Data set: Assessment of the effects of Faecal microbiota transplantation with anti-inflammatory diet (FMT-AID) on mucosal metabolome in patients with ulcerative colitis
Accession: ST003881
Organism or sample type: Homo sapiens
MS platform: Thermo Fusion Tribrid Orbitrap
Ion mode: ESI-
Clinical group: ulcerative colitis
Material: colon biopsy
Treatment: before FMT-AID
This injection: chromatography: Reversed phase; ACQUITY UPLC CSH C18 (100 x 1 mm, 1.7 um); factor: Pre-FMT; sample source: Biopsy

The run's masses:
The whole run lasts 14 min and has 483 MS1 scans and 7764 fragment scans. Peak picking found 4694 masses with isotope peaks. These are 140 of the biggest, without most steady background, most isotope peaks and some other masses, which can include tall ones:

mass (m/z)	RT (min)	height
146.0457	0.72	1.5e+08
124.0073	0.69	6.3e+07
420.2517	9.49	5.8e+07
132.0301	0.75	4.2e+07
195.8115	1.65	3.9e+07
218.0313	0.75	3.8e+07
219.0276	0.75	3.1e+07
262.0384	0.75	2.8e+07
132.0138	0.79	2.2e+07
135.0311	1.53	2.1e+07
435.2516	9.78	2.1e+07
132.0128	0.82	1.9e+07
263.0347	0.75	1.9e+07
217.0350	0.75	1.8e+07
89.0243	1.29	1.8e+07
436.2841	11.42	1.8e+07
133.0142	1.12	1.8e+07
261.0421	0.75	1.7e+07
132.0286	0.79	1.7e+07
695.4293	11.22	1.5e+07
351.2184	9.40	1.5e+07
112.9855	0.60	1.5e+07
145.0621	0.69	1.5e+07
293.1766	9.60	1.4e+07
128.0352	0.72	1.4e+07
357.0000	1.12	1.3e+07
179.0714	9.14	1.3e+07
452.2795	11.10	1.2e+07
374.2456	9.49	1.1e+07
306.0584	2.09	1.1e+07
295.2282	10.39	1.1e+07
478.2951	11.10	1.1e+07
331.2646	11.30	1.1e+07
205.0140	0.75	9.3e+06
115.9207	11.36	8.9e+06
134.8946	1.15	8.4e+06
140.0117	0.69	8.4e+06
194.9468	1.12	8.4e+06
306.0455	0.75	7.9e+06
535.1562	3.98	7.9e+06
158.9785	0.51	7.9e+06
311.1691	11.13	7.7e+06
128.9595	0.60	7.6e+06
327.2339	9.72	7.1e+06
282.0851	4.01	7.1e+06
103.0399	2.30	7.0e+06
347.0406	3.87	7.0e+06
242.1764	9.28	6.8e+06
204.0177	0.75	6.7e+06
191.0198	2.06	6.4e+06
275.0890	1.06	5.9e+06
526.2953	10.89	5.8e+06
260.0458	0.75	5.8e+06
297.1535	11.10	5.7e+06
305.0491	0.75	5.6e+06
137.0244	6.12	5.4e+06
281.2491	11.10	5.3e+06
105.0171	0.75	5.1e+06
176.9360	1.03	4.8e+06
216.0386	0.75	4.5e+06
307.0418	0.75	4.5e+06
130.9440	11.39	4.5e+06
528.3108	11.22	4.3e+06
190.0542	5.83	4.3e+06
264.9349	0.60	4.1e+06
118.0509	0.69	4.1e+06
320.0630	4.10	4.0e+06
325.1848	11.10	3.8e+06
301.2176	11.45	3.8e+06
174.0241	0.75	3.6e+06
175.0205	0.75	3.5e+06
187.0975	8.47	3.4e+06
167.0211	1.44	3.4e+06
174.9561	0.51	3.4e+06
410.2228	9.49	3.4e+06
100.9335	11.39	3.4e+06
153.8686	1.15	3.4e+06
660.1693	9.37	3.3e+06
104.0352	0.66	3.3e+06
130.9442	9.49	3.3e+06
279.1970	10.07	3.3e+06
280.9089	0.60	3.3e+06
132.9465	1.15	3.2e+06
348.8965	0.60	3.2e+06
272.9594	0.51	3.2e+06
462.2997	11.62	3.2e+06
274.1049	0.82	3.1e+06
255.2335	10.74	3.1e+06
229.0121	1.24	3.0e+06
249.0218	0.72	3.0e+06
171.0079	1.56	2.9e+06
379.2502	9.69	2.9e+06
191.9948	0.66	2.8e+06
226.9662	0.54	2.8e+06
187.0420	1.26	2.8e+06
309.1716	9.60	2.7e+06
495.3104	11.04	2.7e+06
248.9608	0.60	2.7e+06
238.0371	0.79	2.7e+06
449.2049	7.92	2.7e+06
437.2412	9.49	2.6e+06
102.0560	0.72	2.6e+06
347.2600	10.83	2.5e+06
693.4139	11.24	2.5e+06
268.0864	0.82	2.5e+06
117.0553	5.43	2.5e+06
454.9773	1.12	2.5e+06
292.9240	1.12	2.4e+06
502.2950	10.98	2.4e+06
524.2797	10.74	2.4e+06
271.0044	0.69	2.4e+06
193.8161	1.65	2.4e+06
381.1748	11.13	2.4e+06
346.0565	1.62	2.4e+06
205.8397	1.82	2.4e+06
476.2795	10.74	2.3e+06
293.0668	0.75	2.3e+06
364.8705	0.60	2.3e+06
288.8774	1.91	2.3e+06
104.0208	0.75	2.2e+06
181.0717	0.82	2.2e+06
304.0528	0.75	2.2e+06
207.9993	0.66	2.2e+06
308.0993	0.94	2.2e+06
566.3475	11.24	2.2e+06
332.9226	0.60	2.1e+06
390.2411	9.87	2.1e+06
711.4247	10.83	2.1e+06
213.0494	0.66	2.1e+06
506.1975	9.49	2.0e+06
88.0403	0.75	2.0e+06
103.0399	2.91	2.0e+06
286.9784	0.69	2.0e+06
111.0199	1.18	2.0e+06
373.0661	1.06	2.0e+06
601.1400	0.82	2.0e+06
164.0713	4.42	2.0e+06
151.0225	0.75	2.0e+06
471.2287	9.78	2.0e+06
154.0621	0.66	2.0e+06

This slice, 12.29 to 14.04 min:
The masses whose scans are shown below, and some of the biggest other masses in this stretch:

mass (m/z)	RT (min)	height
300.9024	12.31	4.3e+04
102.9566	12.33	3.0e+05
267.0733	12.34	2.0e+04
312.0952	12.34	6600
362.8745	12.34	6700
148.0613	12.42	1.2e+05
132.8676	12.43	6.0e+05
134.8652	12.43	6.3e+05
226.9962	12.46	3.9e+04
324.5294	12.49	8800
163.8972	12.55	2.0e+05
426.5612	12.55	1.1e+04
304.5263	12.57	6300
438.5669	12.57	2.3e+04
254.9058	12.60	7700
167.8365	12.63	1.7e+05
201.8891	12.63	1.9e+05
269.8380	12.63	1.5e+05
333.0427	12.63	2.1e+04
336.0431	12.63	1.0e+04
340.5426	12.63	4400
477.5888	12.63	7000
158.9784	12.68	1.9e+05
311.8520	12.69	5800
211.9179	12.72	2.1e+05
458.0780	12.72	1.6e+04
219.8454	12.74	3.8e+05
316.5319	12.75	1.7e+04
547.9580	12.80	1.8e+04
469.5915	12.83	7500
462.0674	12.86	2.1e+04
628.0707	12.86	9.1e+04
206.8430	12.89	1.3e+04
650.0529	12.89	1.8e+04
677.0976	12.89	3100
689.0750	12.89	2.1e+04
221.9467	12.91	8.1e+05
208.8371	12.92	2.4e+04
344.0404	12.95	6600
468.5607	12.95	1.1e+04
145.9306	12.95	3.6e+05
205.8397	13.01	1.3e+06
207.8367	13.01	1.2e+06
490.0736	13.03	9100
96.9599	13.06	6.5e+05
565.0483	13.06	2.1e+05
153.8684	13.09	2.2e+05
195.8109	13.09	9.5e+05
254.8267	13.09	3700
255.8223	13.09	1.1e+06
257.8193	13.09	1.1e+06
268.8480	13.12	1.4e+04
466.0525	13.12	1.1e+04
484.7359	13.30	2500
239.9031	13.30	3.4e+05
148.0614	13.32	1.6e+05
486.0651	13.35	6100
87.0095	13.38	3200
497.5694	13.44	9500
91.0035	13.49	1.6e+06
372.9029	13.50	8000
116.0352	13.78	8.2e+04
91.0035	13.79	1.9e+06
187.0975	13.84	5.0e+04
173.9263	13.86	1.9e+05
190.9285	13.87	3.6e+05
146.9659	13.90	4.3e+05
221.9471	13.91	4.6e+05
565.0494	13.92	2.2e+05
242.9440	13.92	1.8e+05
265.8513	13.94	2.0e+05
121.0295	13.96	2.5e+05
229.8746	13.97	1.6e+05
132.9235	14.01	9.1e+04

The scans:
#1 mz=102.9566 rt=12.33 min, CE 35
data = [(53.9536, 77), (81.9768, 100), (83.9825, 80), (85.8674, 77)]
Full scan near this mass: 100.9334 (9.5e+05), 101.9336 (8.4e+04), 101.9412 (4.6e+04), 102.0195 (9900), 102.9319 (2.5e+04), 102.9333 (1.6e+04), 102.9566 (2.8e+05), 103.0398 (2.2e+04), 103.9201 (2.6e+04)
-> Reads as inorganic or metal-containing ion.

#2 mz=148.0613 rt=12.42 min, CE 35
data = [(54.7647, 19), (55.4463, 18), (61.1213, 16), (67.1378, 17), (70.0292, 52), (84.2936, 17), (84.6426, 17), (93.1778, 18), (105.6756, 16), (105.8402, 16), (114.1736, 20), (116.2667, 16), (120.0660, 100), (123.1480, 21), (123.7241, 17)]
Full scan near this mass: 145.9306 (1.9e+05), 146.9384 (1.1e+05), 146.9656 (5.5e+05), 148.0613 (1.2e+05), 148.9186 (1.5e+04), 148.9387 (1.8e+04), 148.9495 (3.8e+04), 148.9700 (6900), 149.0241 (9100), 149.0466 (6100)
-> Best ion formula, uncertain: C5H10NO4-. Some main peaks are unassigned, so the spectrum may be mixed.

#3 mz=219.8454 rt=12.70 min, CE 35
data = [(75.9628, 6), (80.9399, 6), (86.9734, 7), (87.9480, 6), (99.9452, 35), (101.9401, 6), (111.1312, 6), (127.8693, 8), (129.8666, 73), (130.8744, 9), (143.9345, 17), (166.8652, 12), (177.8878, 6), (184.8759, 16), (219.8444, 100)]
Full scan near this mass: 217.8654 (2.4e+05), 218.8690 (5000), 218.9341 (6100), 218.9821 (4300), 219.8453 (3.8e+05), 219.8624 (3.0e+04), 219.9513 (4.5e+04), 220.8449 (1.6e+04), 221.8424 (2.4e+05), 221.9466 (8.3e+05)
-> Reads as inorganic or metal-containing ion.

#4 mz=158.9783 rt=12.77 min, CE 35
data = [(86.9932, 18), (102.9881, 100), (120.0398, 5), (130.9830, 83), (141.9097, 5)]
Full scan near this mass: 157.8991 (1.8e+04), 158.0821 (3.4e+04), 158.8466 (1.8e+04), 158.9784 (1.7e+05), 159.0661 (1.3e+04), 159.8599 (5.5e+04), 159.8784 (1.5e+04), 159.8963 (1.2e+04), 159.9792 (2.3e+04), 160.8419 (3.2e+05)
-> Probably not a sample metabolite as such: magnesium adduct ion, MgC3H3O6-.

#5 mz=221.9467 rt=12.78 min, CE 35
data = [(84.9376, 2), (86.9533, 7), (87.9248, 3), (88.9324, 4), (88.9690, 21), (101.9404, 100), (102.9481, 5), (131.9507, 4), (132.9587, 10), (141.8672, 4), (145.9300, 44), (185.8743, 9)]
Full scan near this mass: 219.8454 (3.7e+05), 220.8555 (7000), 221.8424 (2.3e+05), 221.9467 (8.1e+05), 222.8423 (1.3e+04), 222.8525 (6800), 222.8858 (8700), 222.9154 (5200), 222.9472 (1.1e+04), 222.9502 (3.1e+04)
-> Reads as inorganic or metal-containing ion.

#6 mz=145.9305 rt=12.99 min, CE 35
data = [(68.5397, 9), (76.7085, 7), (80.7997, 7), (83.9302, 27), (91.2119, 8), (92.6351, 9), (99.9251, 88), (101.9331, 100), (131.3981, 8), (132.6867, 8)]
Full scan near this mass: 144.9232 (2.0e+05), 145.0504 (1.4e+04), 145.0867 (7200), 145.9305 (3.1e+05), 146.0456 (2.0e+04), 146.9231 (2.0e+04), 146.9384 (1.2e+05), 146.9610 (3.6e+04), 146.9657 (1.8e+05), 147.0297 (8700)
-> Reads as inorganic or metal-containing ion.

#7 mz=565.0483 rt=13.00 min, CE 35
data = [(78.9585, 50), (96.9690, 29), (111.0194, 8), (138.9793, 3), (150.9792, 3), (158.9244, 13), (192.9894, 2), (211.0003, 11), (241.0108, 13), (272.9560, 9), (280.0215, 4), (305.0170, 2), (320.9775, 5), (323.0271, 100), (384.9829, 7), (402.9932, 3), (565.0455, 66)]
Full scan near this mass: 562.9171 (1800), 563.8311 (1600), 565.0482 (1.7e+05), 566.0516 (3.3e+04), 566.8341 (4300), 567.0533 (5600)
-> C15H23N2O17P2-; most likely C15H24N2O17P2 as [M-H]-. No structure assigned. Likely class: Pyrimidine nucleotides.
Annotated peaks: 565.0455 = C15H23N2O17P2- (precursor); 384.9829 = C9H11N2O11P2-; 280.0215 = C8H11NO8P-; 241.0108 = C6H10O8P-; 211.0003 = C5H8O7P-; 111.0194 = C4H3N2O2-; 96.9690 = H2O4P-; 78.9585 = O3P-

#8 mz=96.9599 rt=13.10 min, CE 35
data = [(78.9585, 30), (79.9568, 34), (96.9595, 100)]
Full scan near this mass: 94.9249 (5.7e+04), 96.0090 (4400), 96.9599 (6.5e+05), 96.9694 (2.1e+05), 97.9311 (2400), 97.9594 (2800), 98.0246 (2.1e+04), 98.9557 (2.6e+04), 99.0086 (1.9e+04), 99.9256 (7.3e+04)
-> Reads as inorganic or metal-containing ion.

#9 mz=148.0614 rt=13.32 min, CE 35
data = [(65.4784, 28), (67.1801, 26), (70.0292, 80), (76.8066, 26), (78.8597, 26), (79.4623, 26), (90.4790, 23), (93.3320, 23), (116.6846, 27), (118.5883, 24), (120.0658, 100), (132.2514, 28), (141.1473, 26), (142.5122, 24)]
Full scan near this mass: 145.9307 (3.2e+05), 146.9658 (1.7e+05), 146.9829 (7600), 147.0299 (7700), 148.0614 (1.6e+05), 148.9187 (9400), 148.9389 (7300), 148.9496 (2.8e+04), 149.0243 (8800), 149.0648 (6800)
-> Best ion formula, uncertain: C5H10NO4-. A better scan would help confirm this. Some main peaks are unassigned, so the spectrum may be mixed.

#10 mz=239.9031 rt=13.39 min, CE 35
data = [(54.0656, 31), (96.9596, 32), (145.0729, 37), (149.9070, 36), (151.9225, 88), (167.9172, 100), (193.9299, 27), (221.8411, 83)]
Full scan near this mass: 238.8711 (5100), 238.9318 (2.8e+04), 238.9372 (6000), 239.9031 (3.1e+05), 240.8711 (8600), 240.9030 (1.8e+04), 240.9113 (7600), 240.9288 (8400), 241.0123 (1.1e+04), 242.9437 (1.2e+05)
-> Reads as inorganic or metal-containing ion.

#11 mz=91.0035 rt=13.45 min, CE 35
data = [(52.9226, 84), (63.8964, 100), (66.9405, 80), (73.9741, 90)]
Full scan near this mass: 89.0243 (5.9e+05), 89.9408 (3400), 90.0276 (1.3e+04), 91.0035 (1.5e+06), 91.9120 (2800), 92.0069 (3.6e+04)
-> Reads as inorganic or metal-containing ion.

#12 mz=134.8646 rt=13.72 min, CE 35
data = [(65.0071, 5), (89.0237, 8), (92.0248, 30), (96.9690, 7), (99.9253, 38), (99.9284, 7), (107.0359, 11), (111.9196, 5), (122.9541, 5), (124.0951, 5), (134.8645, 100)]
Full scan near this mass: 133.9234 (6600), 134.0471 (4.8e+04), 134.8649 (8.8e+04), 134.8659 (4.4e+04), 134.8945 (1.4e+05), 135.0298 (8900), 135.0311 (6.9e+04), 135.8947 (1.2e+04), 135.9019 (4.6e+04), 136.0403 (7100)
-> Reads as inorganic or metal-containing ion. A better scan would help confirm this. The spectrum may be mixed.

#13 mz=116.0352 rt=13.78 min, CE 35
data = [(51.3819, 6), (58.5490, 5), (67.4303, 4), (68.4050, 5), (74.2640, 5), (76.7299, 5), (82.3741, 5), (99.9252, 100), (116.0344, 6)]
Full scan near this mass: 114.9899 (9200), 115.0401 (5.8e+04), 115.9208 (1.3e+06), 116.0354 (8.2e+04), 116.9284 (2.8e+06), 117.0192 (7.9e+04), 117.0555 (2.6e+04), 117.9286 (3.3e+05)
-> The ion is C4H6NO3-. A better scan would help confirm this. The spectrum may be mixed.

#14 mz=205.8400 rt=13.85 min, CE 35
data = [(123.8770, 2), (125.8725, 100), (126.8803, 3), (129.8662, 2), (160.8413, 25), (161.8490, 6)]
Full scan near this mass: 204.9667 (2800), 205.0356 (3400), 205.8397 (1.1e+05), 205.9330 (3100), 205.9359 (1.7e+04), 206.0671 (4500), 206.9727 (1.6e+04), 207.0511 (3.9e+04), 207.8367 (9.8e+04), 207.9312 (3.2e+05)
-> Reads as inorganic or metal-containing ion.

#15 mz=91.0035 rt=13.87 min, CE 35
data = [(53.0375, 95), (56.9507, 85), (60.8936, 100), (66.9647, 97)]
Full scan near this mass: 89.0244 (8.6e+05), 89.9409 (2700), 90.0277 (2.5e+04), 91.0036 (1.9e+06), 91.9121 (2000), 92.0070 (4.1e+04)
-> Reads as inorganic or metal-containing ion.

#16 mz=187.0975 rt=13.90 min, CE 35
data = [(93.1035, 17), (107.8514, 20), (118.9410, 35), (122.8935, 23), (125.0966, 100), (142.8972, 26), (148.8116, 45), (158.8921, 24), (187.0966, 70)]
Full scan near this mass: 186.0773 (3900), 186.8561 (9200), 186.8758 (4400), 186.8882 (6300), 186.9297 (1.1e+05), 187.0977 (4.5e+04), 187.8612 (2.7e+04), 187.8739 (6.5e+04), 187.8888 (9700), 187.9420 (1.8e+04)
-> C9H15O4-; most likely C9H16O4 as [M-H]-. No structure assigned. The spectrum may be mixed.

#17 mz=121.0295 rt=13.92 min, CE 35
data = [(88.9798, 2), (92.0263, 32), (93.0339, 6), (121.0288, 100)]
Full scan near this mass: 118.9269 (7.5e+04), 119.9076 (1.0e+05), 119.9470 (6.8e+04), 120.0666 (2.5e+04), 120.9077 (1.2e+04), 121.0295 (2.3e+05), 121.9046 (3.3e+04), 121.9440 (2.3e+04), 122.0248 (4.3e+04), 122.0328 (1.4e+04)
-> C7H5O2-; most likely C7H6O2 as [M-H]-. No structure assigned.
Possible structures for C7H6O2 [M-H]- (probability): 38% 4-hydroxybenzaldehyde, O=Cc1ccc(O)cc1; 18% 2-Hydroxybenzaldehyde, O=Cc1ccccc1O; 9% 3-Hydroxybenzaldehyde, O=Cc1cccc(O)c1; 35% other
Annotated peaks: 121.0288 = C7H5O2- (precursor); 93.0339 = C6H5O-; 92.0263 = C6H4O-•

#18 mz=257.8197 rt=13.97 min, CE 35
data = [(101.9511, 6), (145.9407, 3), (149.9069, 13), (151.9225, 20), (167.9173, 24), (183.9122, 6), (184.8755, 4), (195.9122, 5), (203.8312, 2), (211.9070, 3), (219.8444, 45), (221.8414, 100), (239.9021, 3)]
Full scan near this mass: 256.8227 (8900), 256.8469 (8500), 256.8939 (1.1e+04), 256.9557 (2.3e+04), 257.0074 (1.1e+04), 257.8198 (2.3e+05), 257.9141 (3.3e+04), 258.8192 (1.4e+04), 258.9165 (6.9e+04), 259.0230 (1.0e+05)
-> Reads as inorganic or metal-containing ion.

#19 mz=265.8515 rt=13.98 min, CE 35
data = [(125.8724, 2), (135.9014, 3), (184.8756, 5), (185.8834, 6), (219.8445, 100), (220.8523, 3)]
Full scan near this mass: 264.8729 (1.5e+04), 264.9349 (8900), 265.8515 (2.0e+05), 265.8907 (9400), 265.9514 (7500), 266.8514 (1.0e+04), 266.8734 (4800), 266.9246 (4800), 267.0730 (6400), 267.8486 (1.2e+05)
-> Reads as inorganic or metal-containing ion.

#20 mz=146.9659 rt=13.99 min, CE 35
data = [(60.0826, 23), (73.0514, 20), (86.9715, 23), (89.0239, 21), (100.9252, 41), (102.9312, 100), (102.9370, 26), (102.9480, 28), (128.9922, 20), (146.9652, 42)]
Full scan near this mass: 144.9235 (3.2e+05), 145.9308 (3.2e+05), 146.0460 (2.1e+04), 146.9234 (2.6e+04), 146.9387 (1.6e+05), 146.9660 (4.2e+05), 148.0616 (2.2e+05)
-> Reads as inorganic or metal-containing ion.

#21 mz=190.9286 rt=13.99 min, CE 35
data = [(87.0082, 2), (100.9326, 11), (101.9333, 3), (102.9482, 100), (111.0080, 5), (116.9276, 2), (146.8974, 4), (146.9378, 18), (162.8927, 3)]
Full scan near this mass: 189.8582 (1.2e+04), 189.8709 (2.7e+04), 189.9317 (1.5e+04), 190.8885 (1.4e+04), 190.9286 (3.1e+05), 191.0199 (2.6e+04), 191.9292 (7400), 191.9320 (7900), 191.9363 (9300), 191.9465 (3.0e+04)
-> Reads as inorganic or metal-containing ion.

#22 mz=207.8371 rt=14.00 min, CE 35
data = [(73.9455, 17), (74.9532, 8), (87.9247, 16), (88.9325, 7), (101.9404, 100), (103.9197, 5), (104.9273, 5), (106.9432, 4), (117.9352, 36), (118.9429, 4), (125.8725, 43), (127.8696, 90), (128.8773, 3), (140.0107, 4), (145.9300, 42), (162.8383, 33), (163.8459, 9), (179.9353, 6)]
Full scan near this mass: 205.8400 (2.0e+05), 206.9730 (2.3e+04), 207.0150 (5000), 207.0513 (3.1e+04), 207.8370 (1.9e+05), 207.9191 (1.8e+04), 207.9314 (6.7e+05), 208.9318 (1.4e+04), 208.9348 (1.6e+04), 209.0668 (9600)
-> Reads as inorganic or metal-containing ion. The spectrum may be mixed.

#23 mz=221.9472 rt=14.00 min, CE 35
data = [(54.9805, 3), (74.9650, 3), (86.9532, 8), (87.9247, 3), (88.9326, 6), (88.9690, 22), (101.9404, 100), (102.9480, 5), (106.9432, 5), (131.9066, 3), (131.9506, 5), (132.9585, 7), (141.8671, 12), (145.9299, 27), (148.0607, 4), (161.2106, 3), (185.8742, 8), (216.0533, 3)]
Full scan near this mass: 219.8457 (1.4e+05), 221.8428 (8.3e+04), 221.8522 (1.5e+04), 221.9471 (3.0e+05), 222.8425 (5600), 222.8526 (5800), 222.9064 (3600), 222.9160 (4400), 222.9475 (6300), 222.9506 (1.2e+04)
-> Reads as inorganic or metal-containing ion.

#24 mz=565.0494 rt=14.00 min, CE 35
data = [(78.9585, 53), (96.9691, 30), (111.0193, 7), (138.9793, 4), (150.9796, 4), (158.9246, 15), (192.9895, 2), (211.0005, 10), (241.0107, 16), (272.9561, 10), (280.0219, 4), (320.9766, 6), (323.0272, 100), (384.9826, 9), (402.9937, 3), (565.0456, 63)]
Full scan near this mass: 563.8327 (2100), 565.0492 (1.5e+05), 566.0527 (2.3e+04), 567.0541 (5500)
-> C15H23N2O17P2-; most likely C15H24N2O17P2 as [M-H]-. No structure assigned. Likely class: Pyrimidine nucleotides.
Annotated peaks: 565.0456 = C15H23N2O17P2- (precursor); 384.9826 = C9H11N2O11P2-; 320.9766 = C6H11O11P2-; 280.0219 = C8H11NO8P-; 241.0107 = C6H10O8P-; 211.0005 = C5H8O7P-; 150.9796 = C3H4O5P-; 111.0193 = C4H3N2O2-; 96.9691 = H2O4P-; 78.9585 = O3P-

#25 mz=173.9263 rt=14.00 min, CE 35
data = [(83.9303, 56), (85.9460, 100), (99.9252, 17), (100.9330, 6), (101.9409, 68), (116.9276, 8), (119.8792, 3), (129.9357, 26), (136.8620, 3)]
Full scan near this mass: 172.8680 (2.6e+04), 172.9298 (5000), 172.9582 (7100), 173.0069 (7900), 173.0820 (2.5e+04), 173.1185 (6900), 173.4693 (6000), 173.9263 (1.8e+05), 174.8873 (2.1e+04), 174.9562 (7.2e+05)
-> Reads as inorganic or metal-containing ion.

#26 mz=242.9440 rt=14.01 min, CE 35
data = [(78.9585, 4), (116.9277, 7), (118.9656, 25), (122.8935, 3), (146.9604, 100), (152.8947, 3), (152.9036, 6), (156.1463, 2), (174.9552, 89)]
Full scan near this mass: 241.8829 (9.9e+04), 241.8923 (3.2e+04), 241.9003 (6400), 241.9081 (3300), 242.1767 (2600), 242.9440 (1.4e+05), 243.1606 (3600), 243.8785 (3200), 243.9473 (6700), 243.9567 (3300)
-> Reads as inorganic or metal-containing ion. A better scan would help confirm this.

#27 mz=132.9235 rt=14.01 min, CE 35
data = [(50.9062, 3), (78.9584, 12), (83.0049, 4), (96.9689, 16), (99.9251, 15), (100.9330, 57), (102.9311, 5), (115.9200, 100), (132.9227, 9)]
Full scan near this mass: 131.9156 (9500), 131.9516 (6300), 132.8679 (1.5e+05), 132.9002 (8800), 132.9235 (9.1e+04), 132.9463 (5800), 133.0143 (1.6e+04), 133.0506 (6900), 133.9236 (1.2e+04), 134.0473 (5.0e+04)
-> Reads as inorganic or metal-containing ion. The spectrum may be mixed.

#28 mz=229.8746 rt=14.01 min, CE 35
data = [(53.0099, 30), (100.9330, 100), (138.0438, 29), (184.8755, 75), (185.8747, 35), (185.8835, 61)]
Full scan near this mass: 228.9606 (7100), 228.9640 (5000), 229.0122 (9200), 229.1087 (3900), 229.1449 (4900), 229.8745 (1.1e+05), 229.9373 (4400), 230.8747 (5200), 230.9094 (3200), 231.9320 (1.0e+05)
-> Reads as inorganic or metal-containing ion. A better scan would help confirm this.

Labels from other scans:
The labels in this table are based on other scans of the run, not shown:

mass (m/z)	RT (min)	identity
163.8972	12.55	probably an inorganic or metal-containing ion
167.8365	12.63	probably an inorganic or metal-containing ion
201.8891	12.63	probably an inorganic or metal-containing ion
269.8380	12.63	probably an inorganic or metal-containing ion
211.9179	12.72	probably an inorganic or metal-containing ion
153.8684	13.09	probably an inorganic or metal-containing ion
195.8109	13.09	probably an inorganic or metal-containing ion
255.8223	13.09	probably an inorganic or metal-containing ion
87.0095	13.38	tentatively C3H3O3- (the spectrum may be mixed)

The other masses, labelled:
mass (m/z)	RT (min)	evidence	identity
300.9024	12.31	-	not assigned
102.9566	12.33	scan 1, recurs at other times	probably an inorganic or metal-containing ion (perhaps background, or a peak's tail)
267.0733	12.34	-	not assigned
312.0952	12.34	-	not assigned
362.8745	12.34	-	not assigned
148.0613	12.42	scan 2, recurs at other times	tentatively C5H10NO4- (the spectrum may be mixed) (perhaps background, or a peak's tail)
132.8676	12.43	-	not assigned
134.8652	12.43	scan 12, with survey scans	probably an isotope peak of 132.8676
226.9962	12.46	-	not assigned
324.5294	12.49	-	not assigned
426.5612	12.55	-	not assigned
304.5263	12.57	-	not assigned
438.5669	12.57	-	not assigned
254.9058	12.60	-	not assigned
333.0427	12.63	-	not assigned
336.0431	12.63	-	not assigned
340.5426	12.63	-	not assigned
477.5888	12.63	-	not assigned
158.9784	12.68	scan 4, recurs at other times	probably a magnesium adduct ion (perhaps background, or a peak's tail)
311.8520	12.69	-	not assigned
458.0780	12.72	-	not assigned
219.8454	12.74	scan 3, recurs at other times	probably an inorganic or metal-containing ion (perhaps background, or a peak's tail)
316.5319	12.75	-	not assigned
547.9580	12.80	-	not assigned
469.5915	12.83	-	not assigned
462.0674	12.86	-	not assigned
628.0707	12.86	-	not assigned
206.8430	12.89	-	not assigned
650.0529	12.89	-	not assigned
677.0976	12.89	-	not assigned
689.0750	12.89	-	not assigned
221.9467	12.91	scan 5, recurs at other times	probably an inorganic or metal-containing ion (perhaps background, or a peak's tail)
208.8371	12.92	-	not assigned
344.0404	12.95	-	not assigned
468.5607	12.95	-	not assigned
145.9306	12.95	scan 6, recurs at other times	probably an inorganic or metal-containing ion (perhaps background, or a peak's tail)
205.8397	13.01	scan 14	probably an inorganic or metal-containing ion
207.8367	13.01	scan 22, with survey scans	probably an isotope peak of 205.8397
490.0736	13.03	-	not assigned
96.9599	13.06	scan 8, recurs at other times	probably an inorganic or metal-containing ion (perhaps background, or a peak's tail)
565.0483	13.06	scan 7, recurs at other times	probably C15H24N2O17P2 [M-H]- (perhaps background, or a peak's tail)
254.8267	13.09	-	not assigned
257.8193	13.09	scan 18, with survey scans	probably an isotope peak of 255.8223
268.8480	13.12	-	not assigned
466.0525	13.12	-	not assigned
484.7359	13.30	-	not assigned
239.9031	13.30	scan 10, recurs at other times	probably an inorganic or metal-containing ion (perhaps background, or a peak's tail)
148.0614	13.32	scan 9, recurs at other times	tentatively C5H10NO4- (the spectrum may be mixed) (perhaps background, or a peak's tail)
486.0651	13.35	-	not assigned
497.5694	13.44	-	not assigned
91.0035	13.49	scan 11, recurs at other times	probably an inorganic or metal-containing ion (perhaps background, or a peak's tail)
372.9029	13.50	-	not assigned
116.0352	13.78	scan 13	probably C4H6NO3- (the spectrum may be mixed)
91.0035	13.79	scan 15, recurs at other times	probably an inorganic or metal-containing ion (perhaps background, or a peak's tail)
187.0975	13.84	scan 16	probably C9H16O4 [M-H]- (the spectrum may be mixed)
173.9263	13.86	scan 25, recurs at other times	probably an inorganic or metal-containing ion (perhaps background, or a peak's tail)
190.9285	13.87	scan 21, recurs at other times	probably an inorganic or metal-containing ion (perhaps background, or a peak's tail)
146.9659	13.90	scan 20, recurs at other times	probably an inorganic or metal-containing ion (perhaps background, or a peak's tail)
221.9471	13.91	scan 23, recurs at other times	probably an inorganic or metal-containing ion (perhaps background, or a peak's tail)
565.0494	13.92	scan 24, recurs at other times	probably C15H24N2O17P2 [M-H]- (perhaps background, or a peak's tail)
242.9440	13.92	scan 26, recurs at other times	probably an inorganic or metal-containing ion (perhaps background, or a peak's tail)
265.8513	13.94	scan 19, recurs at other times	probably an inorganic or metal-containing ion (perhaps background, or a peak's tail)
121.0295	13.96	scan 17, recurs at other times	probably C7H6O2 [M-H]- (perhaps background, or a peak's tail)
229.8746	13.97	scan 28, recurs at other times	probably an inorganic or metal-containing ion (perhaps background, or a peak's tail)
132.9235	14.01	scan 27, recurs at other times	probably an inorganic or metal-containing ion (perhaps background, or a peak's tail)